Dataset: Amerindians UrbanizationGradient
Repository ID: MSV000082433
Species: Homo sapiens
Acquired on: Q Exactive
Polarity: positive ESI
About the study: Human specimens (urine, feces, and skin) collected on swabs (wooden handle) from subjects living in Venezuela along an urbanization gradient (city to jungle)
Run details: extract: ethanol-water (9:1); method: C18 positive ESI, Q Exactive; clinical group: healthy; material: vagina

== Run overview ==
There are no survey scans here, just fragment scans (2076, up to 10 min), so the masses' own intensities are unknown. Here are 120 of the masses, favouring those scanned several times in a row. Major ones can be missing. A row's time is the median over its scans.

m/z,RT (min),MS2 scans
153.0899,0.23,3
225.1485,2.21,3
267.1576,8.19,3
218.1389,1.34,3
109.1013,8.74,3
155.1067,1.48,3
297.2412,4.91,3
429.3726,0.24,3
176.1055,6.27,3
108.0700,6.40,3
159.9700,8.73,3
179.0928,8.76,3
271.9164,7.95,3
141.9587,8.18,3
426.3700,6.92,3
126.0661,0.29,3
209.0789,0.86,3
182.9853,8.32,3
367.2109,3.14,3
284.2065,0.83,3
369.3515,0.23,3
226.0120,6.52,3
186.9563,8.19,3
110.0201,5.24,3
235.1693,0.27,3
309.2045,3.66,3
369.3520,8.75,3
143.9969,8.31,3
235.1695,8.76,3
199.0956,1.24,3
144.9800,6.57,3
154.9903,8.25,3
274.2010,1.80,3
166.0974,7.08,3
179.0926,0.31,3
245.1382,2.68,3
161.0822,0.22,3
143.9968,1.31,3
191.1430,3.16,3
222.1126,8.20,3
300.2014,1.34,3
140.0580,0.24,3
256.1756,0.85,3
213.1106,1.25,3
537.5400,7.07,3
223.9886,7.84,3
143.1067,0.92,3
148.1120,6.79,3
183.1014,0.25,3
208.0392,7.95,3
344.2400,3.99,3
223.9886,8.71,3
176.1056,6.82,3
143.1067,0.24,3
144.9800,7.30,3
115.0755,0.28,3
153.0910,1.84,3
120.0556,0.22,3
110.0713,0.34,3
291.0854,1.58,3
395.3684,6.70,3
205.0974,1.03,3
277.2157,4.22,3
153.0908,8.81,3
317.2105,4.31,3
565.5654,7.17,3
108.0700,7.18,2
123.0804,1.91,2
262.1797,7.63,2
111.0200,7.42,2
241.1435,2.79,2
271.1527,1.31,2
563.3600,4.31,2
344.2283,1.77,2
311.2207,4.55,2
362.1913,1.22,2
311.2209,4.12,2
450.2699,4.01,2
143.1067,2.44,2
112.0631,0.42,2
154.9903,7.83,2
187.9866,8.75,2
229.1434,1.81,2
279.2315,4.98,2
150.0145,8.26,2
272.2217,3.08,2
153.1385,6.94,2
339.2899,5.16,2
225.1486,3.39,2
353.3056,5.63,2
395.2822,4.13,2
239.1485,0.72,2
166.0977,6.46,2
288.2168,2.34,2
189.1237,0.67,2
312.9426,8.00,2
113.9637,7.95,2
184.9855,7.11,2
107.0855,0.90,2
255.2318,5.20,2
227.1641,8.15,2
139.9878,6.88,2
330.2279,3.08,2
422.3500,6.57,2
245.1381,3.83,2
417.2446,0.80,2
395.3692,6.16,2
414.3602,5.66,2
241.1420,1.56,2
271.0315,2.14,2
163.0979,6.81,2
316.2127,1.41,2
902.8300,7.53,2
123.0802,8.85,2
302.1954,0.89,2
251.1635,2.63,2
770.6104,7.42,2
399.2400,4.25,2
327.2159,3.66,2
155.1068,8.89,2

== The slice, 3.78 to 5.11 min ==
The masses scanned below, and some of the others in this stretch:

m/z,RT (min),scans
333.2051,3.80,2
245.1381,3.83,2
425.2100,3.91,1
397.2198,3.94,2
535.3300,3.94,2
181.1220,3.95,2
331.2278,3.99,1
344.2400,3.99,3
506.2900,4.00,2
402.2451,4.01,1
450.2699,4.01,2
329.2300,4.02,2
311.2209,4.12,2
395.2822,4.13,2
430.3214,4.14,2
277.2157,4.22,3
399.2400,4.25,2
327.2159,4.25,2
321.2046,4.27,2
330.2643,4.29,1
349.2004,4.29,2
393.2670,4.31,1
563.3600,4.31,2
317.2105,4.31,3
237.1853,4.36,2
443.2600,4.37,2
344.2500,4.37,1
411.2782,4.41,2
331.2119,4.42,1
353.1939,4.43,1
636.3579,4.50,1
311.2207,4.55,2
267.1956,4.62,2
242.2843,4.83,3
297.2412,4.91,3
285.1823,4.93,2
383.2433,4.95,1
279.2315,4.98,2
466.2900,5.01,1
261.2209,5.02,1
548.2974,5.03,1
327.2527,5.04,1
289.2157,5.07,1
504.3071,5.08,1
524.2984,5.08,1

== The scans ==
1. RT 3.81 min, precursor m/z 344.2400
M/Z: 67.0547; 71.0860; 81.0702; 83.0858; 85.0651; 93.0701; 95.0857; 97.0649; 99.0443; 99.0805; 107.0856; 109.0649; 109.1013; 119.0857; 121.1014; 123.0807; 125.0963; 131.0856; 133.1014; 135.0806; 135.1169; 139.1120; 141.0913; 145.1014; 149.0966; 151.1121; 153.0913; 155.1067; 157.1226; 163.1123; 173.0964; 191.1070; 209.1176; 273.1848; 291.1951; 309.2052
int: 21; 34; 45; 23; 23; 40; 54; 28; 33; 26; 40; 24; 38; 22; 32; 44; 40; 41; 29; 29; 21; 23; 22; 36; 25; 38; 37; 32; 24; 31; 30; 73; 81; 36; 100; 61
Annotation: The ion is C16H35NNaO5+. Another ion of the same compound would help confirm this.
Peak formulas, by exact mass:
67.0547 C5H7+
71.0860 C5H11+
81.0702 C6H9+
83.0858 C6H11+
85.0651 C5H9O+
93.0701 C7H9+
95.0857 C7H11+
97.0649 C6H9O+
99.0443 C5H7O2+
99.0805 C6H11O+
107.0856 C8H11+
109.0649 C7H9O+
109.1013 C8H13+
119.0857 C9H11+
131.0856 C10H11+
135.0806 C9H11O+
135.1169 C10H15+
139.1120 C9H15O+
141.0913 C8H13O2+
145.1014 C11H13+
149.0966 C10H13O+
151.1121 C10H15O+
153.0913 C9H13O2+
155.1067 C9H15O2+
157.1226 C9H17O2+
163.1123 C11H15O+

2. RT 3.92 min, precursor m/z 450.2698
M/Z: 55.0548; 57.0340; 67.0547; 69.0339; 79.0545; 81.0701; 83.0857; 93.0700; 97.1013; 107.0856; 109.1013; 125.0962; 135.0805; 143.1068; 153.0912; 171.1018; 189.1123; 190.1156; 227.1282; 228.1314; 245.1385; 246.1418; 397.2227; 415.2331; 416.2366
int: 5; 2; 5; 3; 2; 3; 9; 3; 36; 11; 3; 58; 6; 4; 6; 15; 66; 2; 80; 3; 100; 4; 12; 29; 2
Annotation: Best ion formula, uncertain: C21H40NO9+.
Peak formulas, by exact mass:
55.0548 C4H7+
67.0547 C5H7+
83.0857 C6H11+
97.1013 C7H13+
107.0856 C8H11+
135.0805 C9H11O+
143.1068 C8H15O2+
153.0912 C9H13O2+
171.1018 C9H15O3+
189.1123 C9H17O4+
227.1282 C12H19O4+
245.1385 C12H21O5+
397.2227 C21H33O7+ (2 H2O + NH3 lost)
415.2331 C21H35O8+ (H2O + NH3 lost)

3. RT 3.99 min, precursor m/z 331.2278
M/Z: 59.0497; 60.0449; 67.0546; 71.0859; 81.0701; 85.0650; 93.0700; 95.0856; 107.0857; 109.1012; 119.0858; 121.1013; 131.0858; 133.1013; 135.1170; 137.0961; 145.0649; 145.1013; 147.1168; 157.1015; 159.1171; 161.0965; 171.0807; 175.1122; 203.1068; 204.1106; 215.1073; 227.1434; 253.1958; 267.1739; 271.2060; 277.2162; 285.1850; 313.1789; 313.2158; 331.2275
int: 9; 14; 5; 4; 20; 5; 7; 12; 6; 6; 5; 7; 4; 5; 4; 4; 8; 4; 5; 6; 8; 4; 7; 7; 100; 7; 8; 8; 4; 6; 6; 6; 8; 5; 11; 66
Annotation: Likely formula C21H30O3 ([M+H]+, ion C21H31O3+).
Peak formulas, by exact mass:
59.0497 C3H7O+
67.0546 C5H7+
71.0859 C5H11+
81.0701 C6H9+
85.0650 C5H9O+
93.0700 C7H9+
95.0856 C7H11+
107.0857 C8H11+
109.1012 C8H13+
119.0858 C9H11+
131.0858 C10H11+
135.1170 C10H15+ (C11H16O3 lost)
145.0649 C10H9O+ (C11H22O2 lost)
147.1168 C11H15+ (C10H16O3 lost)
157.1015 C12H13+ (C9H18O3 lost)
159.1171 C12H15+ (C9H16O3 lost)
171.0807 C12H11O+ (C9H20O2 lost)
175.1122 C12H15O+ (C9H16O2 lost)
203.1068 C13H15O2+ (C8H16O lost)
215.1073 C14H15O2+ (C7H16O lost)
227.1434 C16H19O+ (C5H12O2 lost)
253.1958 C19H25+ (C2H6O3 lost)
267.1739 C19H23O+
271.2060 C19H27O+ (C2H4O2 lost)
277.2162 C18H29O2+ (C3H2O lost)
285.1850 C19H25O2+ (C2H6O lost)
313.2158 C21H29O2+ (H2O lost)
331.2275 precursor

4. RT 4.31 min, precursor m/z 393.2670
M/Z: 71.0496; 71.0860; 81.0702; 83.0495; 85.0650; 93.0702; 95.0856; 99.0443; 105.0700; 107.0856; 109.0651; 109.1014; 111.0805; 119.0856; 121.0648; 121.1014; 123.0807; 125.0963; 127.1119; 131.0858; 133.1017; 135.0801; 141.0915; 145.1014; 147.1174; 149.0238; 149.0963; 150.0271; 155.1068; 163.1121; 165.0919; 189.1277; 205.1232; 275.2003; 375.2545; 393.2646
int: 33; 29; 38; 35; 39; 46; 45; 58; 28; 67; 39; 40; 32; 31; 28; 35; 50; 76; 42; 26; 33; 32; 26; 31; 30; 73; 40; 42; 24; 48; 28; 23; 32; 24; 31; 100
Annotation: Level 4: C20H40O5S | [M+H]+.
Peak formulas, by exact mass:
71.0496 C4H7O+
71.0860 C5H11+
81.0702 C6H9+
83.0495 C5H7O+
85.0650 C5H9O+
93.0702 C7H9+
95.0856 C7H11+
99.0443 C5H7O2+
105.0700 C8H9+
107.0856 C8H11+
109.0651 C7H9O+
109.1014 C8H13+
111.0805 C7H11O+
119.0856 C9H11+
121.0648 C8H9O+
127.1119 C8H15O+
131.0858 C10H11+
135.0801 C9H11O+
141.0915 C8H13O2+
145.1014 C11H13+
147.1174 C11H15+
149.0963 C10H13O+
155.1068 C9H15O2+
163.1121 C11H15O+
165.0919 C10H13O2+
189.1277 C13H17O+
205.1232 C13H17O2+
275.2003 C18H27O2+
375.2545 C20H39O4S+ (H2O lost)
393.2646 precursor

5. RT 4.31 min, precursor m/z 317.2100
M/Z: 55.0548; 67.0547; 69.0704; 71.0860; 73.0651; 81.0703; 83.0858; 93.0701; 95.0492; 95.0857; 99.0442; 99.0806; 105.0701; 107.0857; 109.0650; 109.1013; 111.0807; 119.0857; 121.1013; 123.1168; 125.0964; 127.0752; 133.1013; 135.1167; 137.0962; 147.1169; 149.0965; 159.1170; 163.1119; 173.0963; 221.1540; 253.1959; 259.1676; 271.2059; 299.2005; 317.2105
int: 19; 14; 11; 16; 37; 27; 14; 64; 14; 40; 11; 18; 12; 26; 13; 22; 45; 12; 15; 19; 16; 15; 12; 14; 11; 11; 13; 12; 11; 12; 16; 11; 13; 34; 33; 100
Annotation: The ion is C18H30NaO3+. Another ion of the same compound would help confirm this.
Peak formulas, by exact mass:
55.0548 C4H7+
67.0547 C5H7+
69.0704 C5H9+
71.0860 C5H11+
73.0651 C4H9O+
81.0703 C6H9+
83.0858 C6H11+
93.0701 C7H9+
95.0492 C6H7O+
95.0857 C7H11+
99.0442 C5H7O2+
99.0806 C6H11O+
105.0701 C8H9+
107.0857 C8H11+
109.0650 C7H9O+
109.1013 C8H13+
111.0807 C7H11O+
119.0857 C9H11+ (C9H19NaO3 lost)
123.1168 C9H15+ (C9H15NaO3 lost)
127.0752 C7H11O2+ (C11H19NaO lost)
135.1167 C10H15+ (C8H15NaO3 lost)
137.0962 C9H13O+ (C9H17NaO2 lost)
147.1169 C11H15+ (C7H15NaO3 lost)
149.0965 C10H13O+ (C8H17NaO2 lost)
159.1170 C12H15+
163.1119 C11H15O+ (C7H15NaO2 lost)
173.0963 C12H13O+
221.1540 C14H21O2+ (C4H9NaO lost)
259.1676 C15H24NaO2+ (C3H6O lost)
317.2105 precursor

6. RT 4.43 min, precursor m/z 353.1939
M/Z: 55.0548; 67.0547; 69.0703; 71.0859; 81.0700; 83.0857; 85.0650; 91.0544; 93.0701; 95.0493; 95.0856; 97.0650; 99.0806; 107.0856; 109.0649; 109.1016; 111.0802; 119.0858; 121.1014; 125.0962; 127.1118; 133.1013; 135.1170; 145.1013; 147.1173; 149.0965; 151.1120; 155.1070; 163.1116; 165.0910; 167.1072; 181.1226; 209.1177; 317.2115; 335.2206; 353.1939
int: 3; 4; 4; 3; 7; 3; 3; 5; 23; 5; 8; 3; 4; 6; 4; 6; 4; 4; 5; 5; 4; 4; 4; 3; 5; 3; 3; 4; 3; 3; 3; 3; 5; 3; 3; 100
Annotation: The ion is C17H30NaO6+. Another ion of the same compound would help confirm this.
Peak formulas, by exact mass:
55.0548 C4H7+
67.0547 C5H7+
69.0703 C5H9+
71.0859 C5H11+
81.0700 C6H9+
83.0857 C6H11+
85.0650 C5H9O+
91.0544 C7H7+
93.0701 C7H9+
95.0493 C6H7O+
95.0856 C7H11+
97.0650 C6H9O+
99.0806 C6H11O+
107.0856 C8H11+
109.0649 C7H9O+
109.1016 C8H13+
111.0802 C7H11O+
119.0858 C9H11+
127.1118 C8H15O+
135.1170 C10H15+
145.1013 C11H13+
147.1173 C11H15+
149.0965 C10H13O+
151.1120 C10H15O+
155.1070 C9H15O2+ (C8H15NaO4 lost)
163.1116 C11H15O+
165.0910 C10H13O2+
167.1072 C10H15O2+ (C7H15NaO4 lost)
181.1226 C11H17O2+ (C6H13NaO4 lost)
209.1177 C12H17O3+
353.1939 precursor

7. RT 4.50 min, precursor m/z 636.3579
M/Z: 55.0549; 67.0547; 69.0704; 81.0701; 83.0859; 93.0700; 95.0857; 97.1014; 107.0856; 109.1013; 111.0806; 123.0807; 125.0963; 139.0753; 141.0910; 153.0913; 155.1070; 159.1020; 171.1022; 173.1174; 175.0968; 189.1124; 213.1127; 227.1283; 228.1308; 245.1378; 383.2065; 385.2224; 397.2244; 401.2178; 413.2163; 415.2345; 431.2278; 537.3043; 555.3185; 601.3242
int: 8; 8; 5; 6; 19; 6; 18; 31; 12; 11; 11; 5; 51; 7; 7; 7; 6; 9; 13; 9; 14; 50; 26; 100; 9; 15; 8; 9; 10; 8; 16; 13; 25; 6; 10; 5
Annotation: Likely formula C30H50O13 ([M+NH4]+, ion C30H54NO13+).
Peak formulas, by exact mass:
55.0549 C4H7+
67.0547 C5H7+
69.0704 C5H9+
81.0701 C6H9+
83.0859 C6H11+
93.0700 C7H9+
95.0857 C7H11+
97.1014 C7H13+
107.0856 C8H11+
109.1013 C8H13+
111.0806 C7H11O+
139.0753 C8H11O2+
141.0910 C8H13O2+
153.0913 C9H13O2+
155.1070 C9H15O2+
159.1020 C8H15O3+
171.1022 C9H15O3+
173.1174 C9H17O3+
175.0968 C8H15O4+
189.1124 C9H17O4+
213.1127 C11H17O4+
227.1283 C12H19O4+
245.1378 C12H21O5+
383.2065 C20H31O7+
385.2224 C20H33O7+
397.2244 C21H33O7+
401.2178 C20H33O8+
413.2163 C21H33O8+
415.2345 C21H35O8+
431.2278 C21H35O9+
537.3043 C29H45O9+
555.3185 C29H47O10+
601.3242 C30H49O12+ (H2O + NH3 lost)

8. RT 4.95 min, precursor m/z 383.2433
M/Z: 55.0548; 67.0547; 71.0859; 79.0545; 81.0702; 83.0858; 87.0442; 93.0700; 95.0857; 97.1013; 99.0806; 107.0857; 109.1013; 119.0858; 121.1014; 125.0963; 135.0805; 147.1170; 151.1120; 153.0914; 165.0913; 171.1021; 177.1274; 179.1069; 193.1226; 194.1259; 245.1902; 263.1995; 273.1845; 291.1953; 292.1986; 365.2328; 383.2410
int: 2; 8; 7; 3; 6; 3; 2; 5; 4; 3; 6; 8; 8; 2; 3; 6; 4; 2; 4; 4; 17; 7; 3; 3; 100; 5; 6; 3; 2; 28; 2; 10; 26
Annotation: Likely formula C21H34O6 ([M+H]+, ion C21H35O6+). A better scan would help confirm this.
Peak formulas, by exact mass:
67.0547 C5H7+
71.0859 C5H11+
81.0702 C6H9+
93.0700 C7H9+
95.0857 C7H11+
99.0806 C6H11O+
107.0857 C8H11+
109.1013 C8H13+
135.0805 C9H11O+
165.0913 C10H13O2+
171.1021 C9H15O3+
193.1226 C12H17O2+ (C9H18O4 lost)
245.1902 C17H25O+ (C4H10O5 lost)
291.1953 C18H27O3+ (C3H8O3 lost)
365.2328 C21H33O5+ (H2O lost)
383.2410 precursor

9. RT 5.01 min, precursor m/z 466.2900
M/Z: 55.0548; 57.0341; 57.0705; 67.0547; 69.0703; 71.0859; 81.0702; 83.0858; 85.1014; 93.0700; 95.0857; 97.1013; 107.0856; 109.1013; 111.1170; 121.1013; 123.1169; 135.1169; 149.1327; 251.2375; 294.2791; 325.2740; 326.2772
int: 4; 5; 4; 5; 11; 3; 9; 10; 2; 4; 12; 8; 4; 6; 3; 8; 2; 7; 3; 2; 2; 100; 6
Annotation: lysophosphatidylethanolamine; LPE 17:1; C22H44NO7P; [M+H]+.
Peak formulas, by exact mass:
57.0341 C3H5O+
57.0705 C4H9+
67.0547 C5H7+
69.0703 C5H9+
81.0702 C6H9+
83.0858 C6H11+
93.0700 C7H9+
95.0857 C7H11+
97.1013 C7H13+
107.0856 C8H11+
109.1013 C8H13+
135.1169 C10H15+
325.2740 C20H37O3+ (C2H8NO4P lost)

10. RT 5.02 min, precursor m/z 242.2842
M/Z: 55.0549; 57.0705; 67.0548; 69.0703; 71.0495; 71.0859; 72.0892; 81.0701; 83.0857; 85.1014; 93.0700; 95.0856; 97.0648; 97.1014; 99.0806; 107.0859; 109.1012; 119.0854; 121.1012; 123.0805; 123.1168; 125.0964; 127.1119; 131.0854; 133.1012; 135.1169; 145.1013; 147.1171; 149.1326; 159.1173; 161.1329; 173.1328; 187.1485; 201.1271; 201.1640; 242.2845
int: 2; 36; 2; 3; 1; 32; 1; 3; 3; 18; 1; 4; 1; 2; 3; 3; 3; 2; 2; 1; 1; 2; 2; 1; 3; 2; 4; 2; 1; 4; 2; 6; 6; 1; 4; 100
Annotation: The ion is C16H36N+.
Peak formulas, by exact mass:
55.0549 C4H7+
57.0705 C4H9+ (C12H27N lost)
69.0703 C5H9+
71.0859 C5H11+ (C11H25N lost)
83.0857 C6H11+
85.1014 C6H13+ (C10H23N lost)
97.1014 C7H13+
242.2845 precursor

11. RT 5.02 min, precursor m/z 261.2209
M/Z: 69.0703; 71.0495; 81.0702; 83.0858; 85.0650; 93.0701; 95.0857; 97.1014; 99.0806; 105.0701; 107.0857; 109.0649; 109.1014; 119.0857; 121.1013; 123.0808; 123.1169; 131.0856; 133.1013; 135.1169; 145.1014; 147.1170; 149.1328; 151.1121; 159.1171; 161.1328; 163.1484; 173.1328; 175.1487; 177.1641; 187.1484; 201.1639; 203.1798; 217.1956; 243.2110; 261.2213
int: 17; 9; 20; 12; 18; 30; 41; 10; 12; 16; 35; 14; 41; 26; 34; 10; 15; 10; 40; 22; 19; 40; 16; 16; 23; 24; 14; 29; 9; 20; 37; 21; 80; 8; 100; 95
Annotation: The ion is C18H29O+.
Peak formulas, by exact mass:
69.0703 C5H9+ (C13H20O lost)
71.0495 C4H7O+ (C14H22 lost)
81.0702 C6H9+ (C12H20O lost)
83.0858 C6H11+ (C12H18O lost)
85.0650 C5H9O+ (C13H20 lost)
93.0701 C7H9+ (C11H20O lost)
95.0857 C7H11+ (C11H18O lost)
97.1014 C7H13+ (C11H16O lost)
99.0806 C6H11O+ (C12H18 lost)
105.0701 C8H9+ (C10H20O lost)
107.0857 C8H11+ (C10H18O lost)
109.0649 C7H9O+ (C11H20 lost)
109.1014 C8H13+ (C10H16O lost)
119.0857 C9H11+ (C9H18O lost)
123.1169 C9H15+ (C9H14O lost)
131.0856 C10H11+ (C8H18O lost)
135.1169 C10H15+ (C8H14O lost)
145.1014 C11H13+ (C7H16O lost)
147.1170 C11H15+ (C7H14O lost)
149.1328 C11H17+ (C7H12O lost)
151.1121 C10H15O+ (C8H14 lost)
159.1171 C12H15+ (C6H14O lost)
161.1328 C12H17+ (C6H12O lost)
163.1484 C12H19+ (C6H10O lost)
173.1328 C13H17+ (C5H12O lost)
175.1487 C13H19+ (C5H10O lost)
177.1641 C13H21+ (C5H8O lost)
187.1484 C14H19+ (C4H10O lost)
201.1639 C15H21+ (C3H8O lost)
203.1798 C15H23+ (C3H6O lost)
217.1956 C16H25+ (C2H4O lost)
243.2110 C18H27+ (H2O lost)
261.2213 precursor

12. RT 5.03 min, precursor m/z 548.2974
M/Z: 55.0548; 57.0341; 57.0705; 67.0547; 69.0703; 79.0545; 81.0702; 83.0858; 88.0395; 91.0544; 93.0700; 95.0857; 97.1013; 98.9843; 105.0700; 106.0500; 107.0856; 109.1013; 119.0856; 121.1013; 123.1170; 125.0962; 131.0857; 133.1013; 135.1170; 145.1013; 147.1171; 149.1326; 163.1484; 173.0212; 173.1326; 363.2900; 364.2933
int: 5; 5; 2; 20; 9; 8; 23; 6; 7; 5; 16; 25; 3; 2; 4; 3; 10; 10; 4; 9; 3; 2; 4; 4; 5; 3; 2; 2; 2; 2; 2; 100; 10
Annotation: The ion is C26H47NO9P+. Class: Glycerophospholipids.
Peak formulas, by exact mass:
55.0548 C4H7+
57.0341 C3H5O+
67.0547 C5H7+
69.0703 C5H9+
79.0545 C6H7+
81.0702 C6H9+
83.0858 C6H11+
88.0395 C3H6NO2+
91.0544 C7H7+
93.0700 C7H9+
95.0857 C7H11+
107.0856 C8H11+
109.1013 C8H13+
135.1170 C10H15+
363.2900 C23H39O3+ (C3H8NO6P lost)

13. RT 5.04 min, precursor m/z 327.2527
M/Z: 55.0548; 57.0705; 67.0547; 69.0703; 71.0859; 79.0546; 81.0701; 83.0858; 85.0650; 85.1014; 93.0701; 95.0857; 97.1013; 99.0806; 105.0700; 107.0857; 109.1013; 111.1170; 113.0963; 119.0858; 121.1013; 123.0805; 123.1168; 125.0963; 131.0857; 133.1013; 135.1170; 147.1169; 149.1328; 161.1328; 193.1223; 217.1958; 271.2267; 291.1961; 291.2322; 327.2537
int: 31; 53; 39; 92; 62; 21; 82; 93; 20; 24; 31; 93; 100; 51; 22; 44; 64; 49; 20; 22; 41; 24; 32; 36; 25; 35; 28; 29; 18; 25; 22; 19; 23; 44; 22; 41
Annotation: The ion is C19H35O4+.
Peak formulas, by exact mass:
55.0548 C4H7+
57.0705 C4H9+
67.0547 C5H7+
69.0703 C5H9+
71.0859 C5H11+
79.0546 C6H7+
81.0701 C6H9+
83.0858 C6H11+
85.0650 C5H9O+
85.1014 C6H13+
93.0701 C7H9+
95.0857 C7H11+
97.1013 C7H13+
99.0806 C6H11O+
105.0700 C8H9+
107.0857 C8H11+
109.1013 C8H13+
111.1170 C8H15+
113.0963 C7H13O+
119.0858 C9H11+
123.1168 C9H15+
131.0857 C10H11+
135.1170 C10H15+ (C9H20O4 lost)
147.1169 C11H15+
149.1328 C11H17+ (C8H18O4 lost)
161.1328 C12H17+
217.1958 C16H25+
271.2267 C16H31O3+ (C3H4O lost)
291.2322 C19H31O2+ (2 H2O lost)
327.2537 precursor

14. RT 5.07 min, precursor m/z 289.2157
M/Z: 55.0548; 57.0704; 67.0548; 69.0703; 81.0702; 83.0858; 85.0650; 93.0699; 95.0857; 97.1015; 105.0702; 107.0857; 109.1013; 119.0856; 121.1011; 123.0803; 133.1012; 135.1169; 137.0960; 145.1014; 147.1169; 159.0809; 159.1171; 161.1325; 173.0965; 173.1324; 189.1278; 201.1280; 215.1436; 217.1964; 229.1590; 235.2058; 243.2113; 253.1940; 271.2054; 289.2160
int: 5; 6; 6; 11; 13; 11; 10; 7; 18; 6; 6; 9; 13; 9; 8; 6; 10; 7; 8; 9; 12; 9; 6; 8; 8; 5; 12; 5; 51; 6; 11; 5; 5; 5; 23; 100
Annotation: The ion is C19H29O2+.
Peak formulas, by exact mass:
55.0548 C4H7+
57.0704 C4H9+
67.0548 C5H7+
69.0703 C5H9+
81.0702 C6H9+
83.0858 C6H11+
85.0650 C5H9O+
93.0699 C7H9+ (C12H20O2 lost)
95.0857 C7H11+ (C12H18O2 lost)
97.1015 C7H13+ (C12H16O2 lost)
105.0702 C8H9+ (C11H20O2 lost)
107.0857 C8H11+ (C11H18O2 lost)
109.1013 C8H13+ (C11H16O2 lost)
119.0856 C9H11+ (C10H18O2 lost)
135.1169 C10H15+ (C9H14O2 lost)
137.0960 C9H13O+ (C10H16O lost)
145.1014 C11H13+ (C8H16O2 lost)
147.1169 C11H15+ (C8H14O2 lost)
159.0809 C11H11O+ (C8H18O lost)
159.1171 C12H15+ (C7H14O2 lost)
161.1325 C12H17+ (C7H12O2 lost)
173.0965 C12H13O+ (C7H16O lost)
173.1324 C13H17+ (C6H12O2 lost)
189.1278 C13H17O+ (C6H12O lost)
201.1280 C14H17O+ (C5H12O lost)
215.1436 C15H19O+ (C4H10O lost)
217.1964 C16H25+ (C3H4O2 lost)
229.1590 C16H21O+ (C3H8O lost)
235.2058 C16H27O+ (C3H2O lost)
243.2113 C18H27+ (CH2O2 lost)
253.1940 C19H25+ (2 H2O lost)
271.2054 C19H27O+ (H2O lost)
289.2160 precursor

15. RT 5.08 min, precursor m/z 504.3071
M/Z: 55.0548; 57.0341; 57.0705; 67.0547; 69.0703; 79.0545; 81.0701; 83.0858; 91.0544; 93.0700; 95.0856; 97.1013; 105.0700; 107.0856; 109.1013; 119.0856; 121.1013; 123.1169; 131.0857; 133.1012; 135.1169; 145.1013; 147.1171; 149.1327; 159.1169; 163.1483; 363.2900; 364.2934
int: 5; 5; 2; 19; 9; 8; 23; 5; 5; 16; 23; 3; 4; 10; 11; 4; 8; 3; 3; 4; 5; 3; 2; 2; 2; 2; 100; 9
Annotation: Fragments are those of a lysophosphatidylethanolamine. Mass fits LPE 20:3, C25H46NO7P, as [M+H]+.
Peak formulas, by exact mass:
55.0548 C4H7+
57.0341 C3H5O+
67.0547 C5H7+
69.0703 C5H9+
79.0545 C6H7+
81.0701 C6H9+
83.0858 C6H11+
91.0544 C7H7+
93.0700 C7H9+
95.0856 C7H11+
107.0856 C8H11+
109.1013 C8H13+
119.0856 C9H11+
135.1169 C10H15+
363.2900 C23H39O3+ (C2H8NO4P lost)

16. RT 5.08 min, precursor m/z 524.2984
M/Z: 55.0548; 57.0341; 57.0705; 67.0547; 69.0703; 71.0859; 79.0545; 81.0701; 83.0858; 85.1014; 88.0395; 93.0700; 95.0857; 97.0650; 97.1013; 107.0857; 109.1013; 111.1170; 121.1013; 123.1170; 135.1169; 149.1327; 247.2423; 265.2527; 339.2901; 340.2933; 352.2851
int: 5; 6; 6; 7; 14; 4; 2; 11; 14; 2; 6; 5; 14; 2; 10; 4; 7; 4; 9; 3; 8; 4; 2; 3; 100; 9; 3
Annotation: The ion is C24H47NO9P+.
Peak formulas, by exact mass:
55.0548 C4H7+
57.0341 C3H5O+
57.0705 C4H9+
67.0547 C5H7+
69.0703 C5H9+
81.0701 C6H9+
83.0858 C6H11+
88.0395 C3H6NO2+
93.0700 C7H9+
95.0857 C7H11+
97.1013 C7H13+
107.0857 C8H11+
109.1013 C8H13+
135.1169 C10H15+
339.2901 C21H39O3+ (C3H8NO6P lost)

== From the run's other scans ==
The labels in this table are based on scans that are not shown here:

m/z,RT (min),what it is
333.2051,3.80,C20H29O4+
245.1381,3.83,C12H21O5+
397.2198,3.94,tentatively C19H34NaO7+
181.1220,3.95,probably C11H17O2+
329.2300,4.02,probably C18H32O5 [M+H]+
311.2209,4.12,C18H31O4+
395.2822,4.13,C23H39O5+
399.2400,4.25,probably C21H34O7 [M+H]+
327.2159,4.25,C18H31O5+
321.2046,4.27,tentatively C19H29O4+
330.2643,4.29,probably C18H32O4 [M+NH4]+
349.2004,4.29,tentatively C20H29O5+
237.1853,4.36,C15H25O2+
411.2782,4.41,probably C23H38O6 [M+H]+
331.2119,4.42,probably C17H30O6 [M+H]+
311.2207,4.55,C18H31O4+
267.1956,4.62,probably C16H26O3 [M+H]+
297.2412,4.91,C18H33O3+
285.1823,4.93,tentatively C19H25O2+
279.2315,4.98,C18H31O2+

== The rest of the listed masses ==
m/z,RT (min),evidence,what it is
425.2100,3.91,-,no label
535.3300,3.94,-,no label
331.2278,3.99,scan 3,probably C21H30O3 [M+H]+
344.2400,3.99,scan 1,probably C16H35NNaO5+
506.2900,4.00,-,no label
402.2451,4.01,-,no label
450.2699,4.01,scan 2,tentatively C21H40NO9+
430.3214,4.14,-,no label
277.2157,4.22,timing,probably [M+H-2H2O]+ of the molecule that gives 330.2643 (C18H32O4)
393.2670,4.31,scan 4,probably C20H40O5S [M+H]+
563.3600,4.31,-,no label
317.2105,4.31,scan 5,probably C18H30NaO3+
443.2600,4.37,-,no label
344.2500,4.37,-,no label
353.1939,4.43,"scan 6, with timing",probably [M+Na]+ of the molecule that gives 331.2119 (C17H30O6)
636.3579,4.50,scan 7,probably C30H50O13 [M+NH4]+
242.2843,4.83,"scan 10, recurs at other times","C16H36N+ (perhaps background, or a peak's tail)"
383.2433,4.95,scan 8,probably C21H34O6 [M+H]+
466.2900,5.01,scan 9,"LPE 17:1, C22H44NO7P [M+H]+"
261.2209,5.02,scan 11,C18H29O+
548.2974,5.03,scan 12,C26H47NO9P+
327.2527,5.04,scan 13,C19H35O4+
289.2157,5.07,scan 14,C19H29O2+
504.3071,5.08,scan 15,"LPE 20:3, C25H46NO7P [M+H]+"
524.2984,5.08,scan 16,C24H47NO9P+

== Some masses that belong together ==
- At 4.29 min, 2 masses probably come from one molecule, C18H32O4: 330.2643 [M+NH4]+ and 277.2157 [M+H-2H2O]+.
- At 4.42 min, 2 masses probably come from one molecule, C17H30O6: 331.2119 [M+H]+ and 353.1939 [M+Na]+.